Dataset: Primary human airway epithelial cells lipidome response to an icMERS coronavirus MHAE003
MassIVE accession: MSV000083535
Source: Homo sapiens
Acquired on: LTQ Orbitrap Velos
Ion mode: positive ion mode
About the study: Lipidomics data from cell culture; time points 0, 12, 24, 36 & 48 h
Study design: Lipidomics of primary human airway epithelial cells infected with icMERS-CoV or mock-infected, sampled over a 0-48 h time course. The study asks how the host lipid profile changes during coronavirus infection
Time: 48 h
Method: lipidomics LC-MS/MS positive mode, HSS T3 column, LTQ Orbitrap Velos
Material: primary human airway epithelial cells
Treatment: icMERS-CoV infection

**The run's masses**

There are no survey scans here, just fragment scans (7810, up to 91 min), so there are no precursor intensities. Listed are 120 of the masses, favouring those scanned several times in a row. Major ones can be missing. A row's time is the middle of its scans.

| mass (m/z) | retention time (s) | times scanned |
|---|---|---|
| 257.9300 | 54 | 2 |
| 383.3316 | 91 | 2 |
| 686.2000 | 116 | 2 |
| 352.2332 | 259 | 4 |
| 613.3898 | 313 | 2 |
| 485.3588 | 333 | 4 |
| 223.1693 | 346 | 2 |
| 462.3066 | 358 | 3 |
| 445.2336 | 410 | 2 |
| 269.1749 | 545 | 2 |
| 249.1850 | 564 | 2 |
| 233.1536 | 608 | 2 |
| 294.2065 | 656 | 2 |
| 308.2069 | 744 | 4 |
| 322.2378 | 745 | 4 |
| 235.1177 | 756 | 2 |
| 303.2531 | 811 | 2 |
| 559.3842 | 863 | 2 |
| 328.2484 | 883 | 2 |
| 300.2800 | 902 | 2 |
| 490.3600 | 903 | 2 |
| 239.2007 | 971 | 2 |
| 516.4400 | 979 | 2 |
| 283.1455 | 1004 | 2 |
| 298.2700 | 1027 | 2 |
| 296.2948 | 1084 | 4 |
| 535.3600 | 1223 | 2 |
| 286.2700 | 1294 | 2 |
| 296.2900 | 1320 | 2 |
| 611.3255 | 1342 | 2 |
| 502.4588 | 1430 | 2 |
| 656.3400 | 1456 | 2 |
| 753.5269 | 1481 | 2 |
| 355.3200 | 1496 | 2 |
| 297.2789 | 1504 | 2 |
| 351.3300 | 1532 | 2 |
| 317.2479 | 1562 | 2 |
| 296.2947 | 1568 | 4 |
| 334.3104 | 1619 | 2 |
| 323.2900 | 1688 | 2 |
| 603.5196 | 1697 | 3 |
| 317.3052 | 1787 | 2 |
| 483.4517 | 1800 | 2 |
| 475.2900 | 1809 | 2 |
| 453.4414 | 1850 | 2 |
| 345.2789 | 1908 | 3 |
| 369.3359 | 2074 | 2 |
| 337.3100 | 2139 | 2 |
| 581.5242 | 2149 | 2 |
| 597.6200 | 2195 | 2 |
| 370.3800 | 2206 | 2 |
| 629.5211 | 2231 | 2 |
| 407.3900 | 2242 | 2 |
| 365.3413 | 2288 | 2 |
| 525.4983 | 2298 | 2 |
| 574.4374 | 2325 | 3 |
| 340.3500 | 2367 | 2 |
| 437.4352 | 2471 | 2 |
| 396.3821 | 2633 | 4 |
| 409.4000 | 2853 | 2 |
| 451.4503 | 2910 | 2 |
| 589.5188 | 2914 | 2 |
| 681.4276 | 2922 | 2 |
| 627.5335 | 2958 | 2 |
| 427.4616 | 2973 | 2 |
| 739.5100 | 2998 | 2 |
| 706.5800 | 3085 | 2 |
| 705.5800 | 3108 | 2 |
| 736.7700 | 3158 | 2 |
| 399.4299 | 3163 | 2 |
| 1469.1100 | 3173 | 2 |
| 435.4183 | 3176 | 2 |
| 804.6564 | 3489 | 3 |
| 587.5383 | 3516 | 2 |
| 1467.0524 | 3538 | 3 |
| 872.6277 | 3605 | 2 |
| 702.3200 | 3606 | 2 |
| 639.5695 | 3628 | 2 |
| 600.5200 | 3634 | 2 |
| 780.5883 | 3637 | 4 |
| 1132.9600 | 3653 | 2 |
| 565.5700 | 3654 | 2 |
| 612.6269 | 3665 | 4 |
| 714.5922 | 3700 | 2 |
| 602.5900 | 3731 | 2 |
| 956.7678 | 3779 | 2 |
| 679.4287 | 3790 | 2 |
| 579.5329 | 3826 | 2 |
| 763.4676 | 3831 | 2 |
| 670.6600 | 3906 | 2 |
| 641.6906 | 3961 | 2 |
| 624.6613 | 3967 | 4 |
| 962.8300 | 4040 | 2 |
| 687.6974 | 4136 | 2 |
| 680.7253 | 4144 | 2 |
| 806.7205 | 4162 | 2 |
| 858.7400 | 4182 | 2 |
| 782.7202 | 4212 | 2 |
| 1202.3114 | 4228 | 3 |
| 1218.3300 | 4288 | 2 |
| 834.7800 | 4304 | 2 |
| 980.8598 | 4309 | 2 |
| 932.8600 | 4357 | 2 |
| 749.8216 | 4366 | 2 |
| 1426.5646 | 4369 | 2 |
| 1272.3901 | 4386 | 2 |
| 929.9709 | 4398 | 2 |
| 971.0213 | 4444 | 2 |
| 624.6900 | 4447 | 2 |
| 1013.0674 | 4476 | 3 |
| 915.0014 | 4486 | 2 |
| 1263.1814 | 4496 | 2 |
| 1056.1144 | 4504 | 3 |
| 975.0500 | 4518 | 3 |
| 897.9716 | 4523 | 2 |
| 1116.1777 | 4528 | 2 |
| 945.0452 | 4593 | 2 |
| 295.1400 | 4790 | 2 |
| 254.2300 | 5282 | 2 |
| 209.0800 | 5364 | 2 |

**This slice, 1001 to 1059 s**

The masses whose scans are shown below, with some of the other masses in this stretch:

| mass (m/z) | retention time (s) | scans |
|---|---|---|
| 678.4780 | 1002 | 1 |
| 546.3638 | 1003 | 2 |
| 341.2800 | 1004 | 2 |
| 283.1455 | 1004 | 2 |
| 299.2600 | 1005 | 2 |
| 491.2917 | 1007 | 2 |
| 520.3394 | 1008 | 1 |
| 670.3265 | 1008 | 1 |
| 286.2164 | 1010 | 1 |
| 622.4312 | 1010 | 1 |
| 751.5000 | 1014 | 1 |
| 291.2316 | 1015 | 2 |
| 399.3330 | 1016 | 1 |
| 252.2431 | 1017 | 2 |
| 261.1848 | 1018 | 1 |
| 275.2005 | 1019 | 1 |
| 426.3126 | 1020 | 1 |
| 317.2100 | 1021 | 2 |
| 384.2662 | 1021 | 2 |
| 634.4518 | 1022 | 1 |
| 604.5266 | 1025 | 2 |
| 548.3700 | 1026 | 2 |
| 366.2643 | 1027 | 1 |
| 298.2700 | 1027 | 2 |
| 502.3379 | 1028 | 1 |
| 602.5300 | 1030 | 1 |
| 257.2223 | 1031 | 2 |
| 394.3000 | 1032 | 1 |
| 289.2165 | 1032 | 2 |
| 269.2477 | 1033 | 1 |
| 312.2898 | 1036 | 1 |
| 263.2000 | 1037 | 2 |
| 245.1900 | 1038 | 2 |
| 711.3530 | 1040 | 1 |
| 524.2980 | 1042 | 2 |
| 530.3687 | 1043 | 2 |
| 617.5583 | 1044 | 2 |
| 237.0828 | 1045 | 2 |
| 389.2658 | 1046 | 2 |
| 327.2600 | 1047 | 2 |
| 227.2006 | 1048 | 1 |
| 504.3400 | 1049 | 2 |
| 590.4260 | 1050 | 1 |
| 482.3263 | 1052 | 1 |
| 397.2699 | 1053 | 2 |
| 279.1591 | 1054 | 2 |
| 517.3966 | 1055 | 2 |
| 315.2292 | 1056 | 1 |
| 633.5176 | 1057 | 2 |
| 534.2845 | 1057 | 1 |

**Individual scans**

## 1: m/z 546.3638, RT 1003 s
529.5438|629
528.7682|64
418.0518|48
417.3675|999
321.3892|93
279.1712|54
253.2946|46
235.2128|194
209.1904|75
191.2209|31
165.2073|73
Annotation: The ion is C28H52NO9+. This scan alone may not settle the call. Some main peaks are unassigned, so the spectrum may be mixed.

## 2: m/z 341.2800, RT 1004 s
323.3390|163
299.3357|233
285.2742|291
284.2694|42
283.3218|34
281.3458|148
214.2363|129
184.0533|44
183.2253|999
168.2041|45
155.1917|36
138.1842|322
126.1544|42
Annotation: Ion formula probably C19H37N2O3+. This scan alone may not settle the call. Some main peaks are unassigned, so the spectrum may be mixed.

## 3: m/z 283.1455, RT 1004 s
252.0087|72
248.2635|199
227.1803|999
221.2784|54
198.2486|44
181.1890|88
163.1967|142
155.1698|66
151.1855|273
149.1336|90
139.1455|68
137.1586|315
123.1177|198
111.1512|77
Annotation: Fragments with one fitting formula: 149.1336 C11H17+, 123.1177 C9H15+. No confident formula. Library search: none.

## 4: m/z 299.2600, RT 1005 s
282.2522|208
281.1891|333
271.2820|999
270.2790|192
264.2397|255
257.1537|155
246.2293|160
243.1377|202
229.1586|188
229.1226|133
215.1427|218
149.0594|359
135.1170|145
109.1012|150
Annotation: Fragments with one fitting formula: 109.1012 C8H13+. No confident formula. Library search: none.

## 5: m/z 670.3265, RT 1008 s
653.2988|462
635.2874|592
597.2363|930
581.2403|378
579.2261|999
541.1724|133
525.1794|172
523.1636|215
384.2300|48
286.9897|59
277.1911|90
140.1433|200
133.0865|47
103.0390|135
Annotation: Precursor loses NH3 to 653.2988, H2O + NH3 to 635.2874. Fragments with one fitting formula: 140.1433 C9H18N+, 103.0390 C4H7O3+. No confident formula. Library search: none.

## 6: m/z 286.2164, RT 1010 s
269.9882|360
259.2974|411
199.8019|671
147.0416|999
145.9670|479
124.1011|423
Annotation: Ion formula probably C19H28NO+. This scan alone may not settle the call. Some main peaks are unassigned, so the spectrum may be mixed.

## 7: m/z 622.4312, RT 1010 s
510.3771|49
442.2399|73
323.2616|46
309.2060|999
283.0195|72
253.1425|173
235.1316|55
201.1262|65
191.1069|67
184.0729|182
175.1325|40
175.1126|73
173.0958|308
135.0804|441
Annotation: Ion C35H60NO8+, likely [M+NH4]+ of C35H56O8; structure open. Estimated probability 0.88. Class: Benzene and substituted derivatives.
Assigned peaks: 135.0804: C9H11O+; 173.0958: C12H13O+; 175.1126: C12H15O+; 175.1325: C9H19O3+; 191.1069: C12H15O2+; 201.1262: C14H17O+; 235.1316: C14H19O3+; 253.1425: C14H21O4+; 309.2060: C18H29O4+; 442.2399: C22H36NO8+ (loss of C13H24); 510.3771: C29H52NO6+ (loss of C6H8O2)

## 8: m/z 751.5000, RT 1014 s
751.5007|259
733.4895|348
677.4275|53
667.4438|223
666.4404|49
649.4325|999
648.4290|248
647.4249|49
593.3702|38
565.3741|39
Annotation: Precursor loses H2O to 733.4895. Ranked ion formulas (unconfirmed): C41H72N2O8P+, score 0.39. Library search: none.

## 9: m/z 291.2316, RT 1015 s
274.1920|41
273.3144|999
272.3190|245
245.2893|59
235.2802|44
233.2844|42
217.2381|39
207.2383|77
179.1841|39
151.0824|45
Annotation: Ion formula probably C19H31O2+. This scan alone may not settle the call. Some main peaks are unassigned, so the spectrum may be mixed.

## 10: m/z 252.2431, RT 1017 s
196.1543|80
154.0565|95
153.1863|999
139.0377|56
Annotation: The ion is C15H30N3+. This scan alone may not settle the call. Some main peaks are unassigned, so the spectrum may be mixed.

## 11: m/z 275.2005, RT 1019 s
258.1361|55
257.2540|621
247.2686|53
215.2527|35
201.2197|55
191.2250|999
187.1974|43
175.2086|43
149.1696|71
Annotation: Ion formula probably C18H27O2+. This scan alone may not settle the call. Some main peaks are unassigned, so the spectrum may be mixed.

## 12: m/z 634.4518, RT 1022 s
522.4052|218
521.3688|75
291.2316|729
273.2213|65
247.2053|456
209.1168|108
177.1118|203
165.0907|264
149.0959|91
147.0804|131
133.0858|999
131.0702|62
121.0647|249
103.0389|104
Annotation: [M+NH4]+ of C33H60O10; best candidate, uncertain: Nonoxynol-9, CCCCCCCCCc1ccc(OCCOCCOCCOCCOCCOCCOCCOCCOCCO)cc1. Estimated probability 0.65. Class: Phenol ethers.
Ranked candidates for C33H60O10 [M+NH4]+: Nonoxynol-9, CCCCCCCCCc1ccc(OCCOCCOCCOCCOCCOCCOCCOCCOCCO)cc1, p=65%; CCC(C)CC(C)(CC)c1ccc(OCCOCCOCCOCCOCCOCCOCCOCCOCCO)cc1, p=6%; CCC(C)CCC(CC)c1ccc(OCCOCCOCCOCCOCCOCCOCCOCCOCCO)cc1, p=5%; CCCCCCC(C)(C)c1ccc(OCCOCCOCCOCCOCCOCCOCCOCCOCCO)cc1, p=4%; something else, p=20%
Assigned peaks: 103.0389: C4H7O3+; 121.0647: C8H9O+; 131.0702: C6H11O3+; 133.0858: C6H13O3+; 147.0804: C10H11O+; 149.0959: C10H13O+; 165.0907: C10H13O2+; 177.1118: C8H17O4+; 209.1168: C12H17O3+; 247.2053: C17H27O+; 273.2213: C19H29O+; 291.2316: C19H31O2+; 521.3688: C27H53O9+ (loss of C6H11NO)

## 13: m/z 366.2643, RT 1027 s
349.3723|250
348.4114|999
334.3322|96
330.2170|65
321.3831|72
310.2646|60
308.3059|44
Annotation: Ion formula probably C21H36NO4+. This scan alone may not settle the call. Some main peaks are unassigned, so the spectrum may be mixed.

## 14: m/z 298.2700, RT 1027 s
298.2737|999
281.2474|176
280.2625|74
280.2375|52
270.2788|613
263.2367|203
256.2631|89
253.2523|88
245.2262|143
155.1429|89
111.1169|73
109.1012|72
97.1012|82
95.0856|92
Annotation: Fragments with one fitting formula: 97.1012 C7H13+, 95.0856 C7H11+. No confident formula. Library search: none.

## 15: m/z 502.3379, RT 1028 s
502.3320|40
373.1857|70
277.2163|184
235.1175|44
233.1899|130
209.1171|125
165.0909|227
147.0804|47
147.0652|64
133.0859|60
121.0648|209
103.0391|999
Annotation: [M+NH4]+ of C26H44O8; best candidate, uncertain: CC(C)(C)CC(C)(C)c1ccc(OCCOCCOCCOCCOCCOCC(=O)O)cc1. Estimated probability 0.68. Class: Benzene and substituted derivatives.
Ranked candidates for C26H44O8 [M+NH4]+: CC(C)(C)CC(C)(C)c1ccc(OCCOCCOCCOCCOCCOCC(=O)O)cc1, p=68%; CCCCCC(C)(C)c1ccc(OCCOCCOCCOCCOCCOCC(=O)O)cc1, p=5%; CCCCCCCCc1ccc(OCCOCCOCCOCCOCCOCC(=O)O)cc1, p=4%; something else, p=23%
Assigned peaks: 103.0391: C4H7O3+; 121.0648: C8H9O+; 133.0859: C6H13O3+; 147.0652: C6H11O4+; 147.0804: C10H11O+; 165.0909: C10H13O2+; 209.1171: C12H17O3+; 233.1899: C16H25O+; 235.1175: C10H19O6+; 277.2163: C18H29O2+; 373.1857: C18H29O8+ (loss of C8H19N); 502.3320: precursor

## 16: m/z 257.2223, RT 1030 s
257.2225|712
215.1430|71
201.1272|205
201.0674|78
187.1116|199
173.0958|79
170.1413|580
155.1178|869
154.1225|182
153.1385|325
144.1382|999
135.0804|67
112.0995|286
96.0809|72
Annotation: Fragments with one fitting formula: 153.1385 C9H17N2+, 96.0809 C6H10N+. Ranked ion formulas (unconfirmed): C14H29N2O2+, score 0.15. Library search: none.

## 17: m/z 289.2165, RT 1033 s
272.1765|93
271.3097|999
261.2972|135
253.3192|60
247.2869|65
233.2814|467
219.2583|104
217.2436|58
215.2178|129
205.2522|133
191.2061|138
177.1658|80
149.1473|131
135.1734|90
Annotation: The ion is C19H29O2+. This scan alone may not settle the call. Some main peaks are unassigned, so the spectrum may be mixed.

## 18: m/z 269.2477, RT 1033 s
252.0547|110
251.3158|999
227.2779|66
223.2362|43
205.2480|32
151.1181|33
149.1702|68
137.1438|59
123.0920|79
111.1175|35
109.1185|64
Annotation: Ion formula probably C17H33O2+. This scan alone may not settle the call. Some main peaks are unassigned, so the spectrum may be mixed.

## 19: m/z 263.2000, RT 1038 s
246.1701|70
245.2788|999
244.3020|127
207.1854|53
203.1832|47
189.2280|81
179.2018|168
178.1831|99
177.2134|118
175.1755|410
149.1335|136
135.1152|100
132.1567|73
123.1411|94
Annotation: Ion formula probably C17H27O2+. This scan alone may not settle the call.

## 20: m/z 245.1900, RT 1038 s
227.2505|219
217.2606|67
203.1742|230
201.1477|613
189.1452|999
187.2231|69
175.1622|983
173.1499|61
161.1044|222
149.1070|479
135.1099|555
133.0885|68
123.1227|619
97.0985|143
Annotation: The ion is C17H25O+. This scan alone may not settle the call. Some main peaks are unassigned, so the spectrum may be mixed.

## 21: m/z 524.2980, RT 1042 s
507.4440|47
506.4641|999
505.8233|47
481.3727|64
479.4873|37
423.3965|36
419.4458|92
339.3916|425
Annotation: The ion is C24H47NO9P+. This scan alone may not settle the call. Some main peaks are unassigned, so the spectrum may be mixed.

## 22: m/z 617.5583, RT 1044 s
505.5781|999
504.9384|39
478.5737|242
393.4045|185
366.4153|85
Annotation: Likely inorganic or metal-containing ion. Estimated probability 0.80.

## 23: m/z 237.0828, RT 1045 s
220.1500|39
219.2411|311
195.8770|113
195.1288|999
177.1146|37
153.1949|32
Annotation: Likely inorganic or metal-containing ion. This scan alone may not settle the call. Estimated probability 0.91.

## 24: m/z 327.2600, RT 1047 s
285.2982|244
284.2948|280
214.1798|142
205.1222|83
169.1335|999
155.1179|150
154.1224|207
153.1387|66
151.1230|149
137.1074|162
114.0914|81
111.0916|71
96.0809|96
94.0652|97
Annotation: Fragments with one fitting formula: 153.1387 C9H17N2+, 151.1230 C9H15N2+, 137.1074 C8H13N2+, 111.0916 C6H11N2+, 96.0809 C6H10N+, 94.0652 C6H8N+. No confident formula. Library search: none.

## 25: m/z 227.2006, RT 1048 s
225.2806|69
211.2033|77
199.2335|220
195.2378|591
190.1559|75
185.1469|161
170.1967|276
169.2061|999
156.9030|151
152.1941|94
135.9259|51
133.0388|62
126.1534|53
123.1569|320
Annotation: Ion formula probably C14H27O2+. This scan alone may not settle the call. Some main peaks are unassigned, so the spectrum may be mixed.

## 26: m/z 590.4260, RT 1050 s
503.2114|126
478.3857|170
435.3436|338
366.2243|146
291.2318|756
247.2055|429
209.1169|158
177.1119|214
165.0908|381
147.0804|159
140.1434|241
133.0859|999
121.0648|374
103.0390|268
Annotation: The ion is C31H60NO9+. Estimated probability 0.99.
Assigned peaks: 103.0390: C4H7O3+; 121.0648: C8H9O+; 147.0804: C10H11O+; 165.0908: C10H13O2+; 209.1169: C12H17O3+; 247.2055: C17H27O+; 291.2318: C19H31O2+

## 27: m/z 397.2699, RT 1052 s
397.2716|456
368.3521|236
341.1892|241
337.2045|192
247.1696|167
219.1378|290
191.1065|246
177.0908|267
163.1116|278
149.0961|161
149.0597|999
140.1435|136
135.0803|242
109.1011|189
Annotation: Fragments with one fitting formula: 140.1435 C9H18N+, 109.1011 C8H13+. No confident formula. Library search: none.

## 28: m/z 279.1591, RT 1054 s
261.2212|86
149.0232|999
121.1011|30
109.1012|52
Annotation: Ion C16H23O4+, likely [M+H]+ of C16H22O4; structure open. Estimated probability 0.94. Class: Benzene and substituted derivatives.
Assigned peaks: 109.1012: C8H13+ (loss of C8H10O4); 149.0232: C8H5O3+ (loss of C8H18O)

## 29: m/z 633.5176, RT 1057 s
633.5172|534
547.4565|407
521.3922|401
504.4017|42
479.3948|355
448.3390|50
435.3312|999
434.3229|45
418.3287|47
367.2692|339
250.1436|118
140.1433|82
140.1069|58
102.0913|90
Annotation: Likely inorganic or metal-containing ion. This scan alone may not settle the call. Estimated probability 0.78.

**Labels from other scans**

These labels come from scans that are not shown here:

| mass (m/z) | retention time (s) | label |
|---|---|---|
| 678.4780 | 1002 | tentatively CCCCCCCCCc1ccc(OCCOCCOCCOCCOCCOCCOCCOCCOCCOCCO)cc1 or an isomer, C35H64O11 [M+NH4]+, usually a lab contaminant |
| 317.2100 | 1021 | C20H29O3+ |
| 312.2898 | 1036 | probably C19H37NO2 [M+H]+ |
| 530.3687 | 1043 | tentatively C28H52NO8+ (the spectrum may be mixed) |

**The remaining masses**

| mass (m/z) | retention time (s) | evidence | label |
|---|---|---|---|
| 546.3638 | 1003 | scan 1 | probably C28H52NO9+ (the spectrum may be mixed), in a PEG-type series, so probably a contaminant |
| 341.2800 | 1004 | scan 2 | tentatively C19H37N2O3+ (the spectrum may be mixed) |
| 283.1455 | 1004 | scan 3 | no label |
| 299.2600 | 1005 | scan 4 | no label |
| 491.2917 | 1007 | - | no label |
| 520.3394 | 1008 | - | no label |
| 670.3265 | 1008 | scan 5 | no label |
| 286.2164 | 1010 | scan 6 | tentatively C19H28NO+ (the spectrum may be mixed) |
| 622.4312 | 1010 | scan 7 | probably C35H56O8 [M+NH4]+ |
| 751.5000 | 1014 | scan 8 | no label |
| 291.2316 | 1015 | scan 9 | tentatively C19H31O2+ (the spectrum may be mixed) |
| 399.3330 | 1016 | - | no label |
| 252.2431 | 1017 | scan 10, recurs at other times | probably C15H30N3+ (the spectrum may be mixed) (perhaps background, or a peak's tail) |
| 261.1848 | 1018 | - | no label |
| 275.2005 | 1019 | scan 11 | tentatively C18H27O2+ (the spectrum may be mixed) |
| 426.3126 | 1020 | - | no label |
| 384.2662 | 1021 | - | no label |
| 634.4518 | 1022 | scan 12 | tentatively Nonoxynol-9, C33H60O10 [M+NH4]+, usually a lab contaminant |
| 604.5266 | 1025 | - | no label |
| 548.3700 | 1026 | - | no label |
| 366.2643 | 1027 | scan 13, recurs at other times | tentatively C21H36NO4+ (the spectrum may be mixed) (perhaps background, or a peak's tail) |
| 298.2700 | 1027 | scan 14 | no label |
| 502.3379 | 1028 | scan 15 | tentatively CC(C)(C)CC(C)(C)c1ccc(OCCOCCOCCOCCOCCOCC(=O)O)cc1, C26H44O8 [M+NH4]+, usually a lab contaminant |
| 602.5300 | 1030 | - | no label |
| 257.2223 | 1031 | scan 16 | no label |
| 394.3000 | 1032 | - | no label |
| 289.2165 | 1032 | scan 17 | probably C19H29O2+ (the spectrum may be mixed) |
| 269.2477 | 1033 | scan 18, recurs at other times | tentatively C17H33O2+ (the spectrum may be mixed) (perhaps background, or a peak's tail) |
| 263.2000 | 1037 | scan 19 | tentatively C17H27O2+ |
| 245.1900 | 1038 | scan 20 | probably C17H25O+ (the spectrum may be mixed) |
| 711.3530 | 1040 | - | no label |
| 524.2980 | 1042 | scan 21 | probably C24H47NO9P+ (the spectrum may be mixed) |
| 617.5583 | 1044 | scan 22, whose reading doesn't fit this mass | no label |
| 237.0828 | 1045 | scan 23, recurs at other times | probably an inorganic or metal-containing ion (perhaps background, or a peak's tail) |
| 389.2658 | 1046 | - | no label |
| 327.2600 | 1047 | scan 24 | no label |
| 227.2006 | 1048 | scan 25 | tentatively C14H27O2+ (the spectrum may be mixed) |
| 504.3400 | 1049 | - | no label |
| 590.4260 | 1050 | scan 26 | C31H60NO9+ |
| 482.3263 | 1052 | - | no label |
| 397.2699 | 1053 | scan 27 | no label |
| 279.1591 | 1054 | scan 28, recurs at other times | probably C16H22O4 [M+H]+ (perhaps background, or a peak's tail) |
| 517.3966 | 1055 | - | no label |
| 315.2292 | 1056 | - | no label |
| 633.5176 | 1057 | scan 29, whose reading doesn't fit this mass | no label |
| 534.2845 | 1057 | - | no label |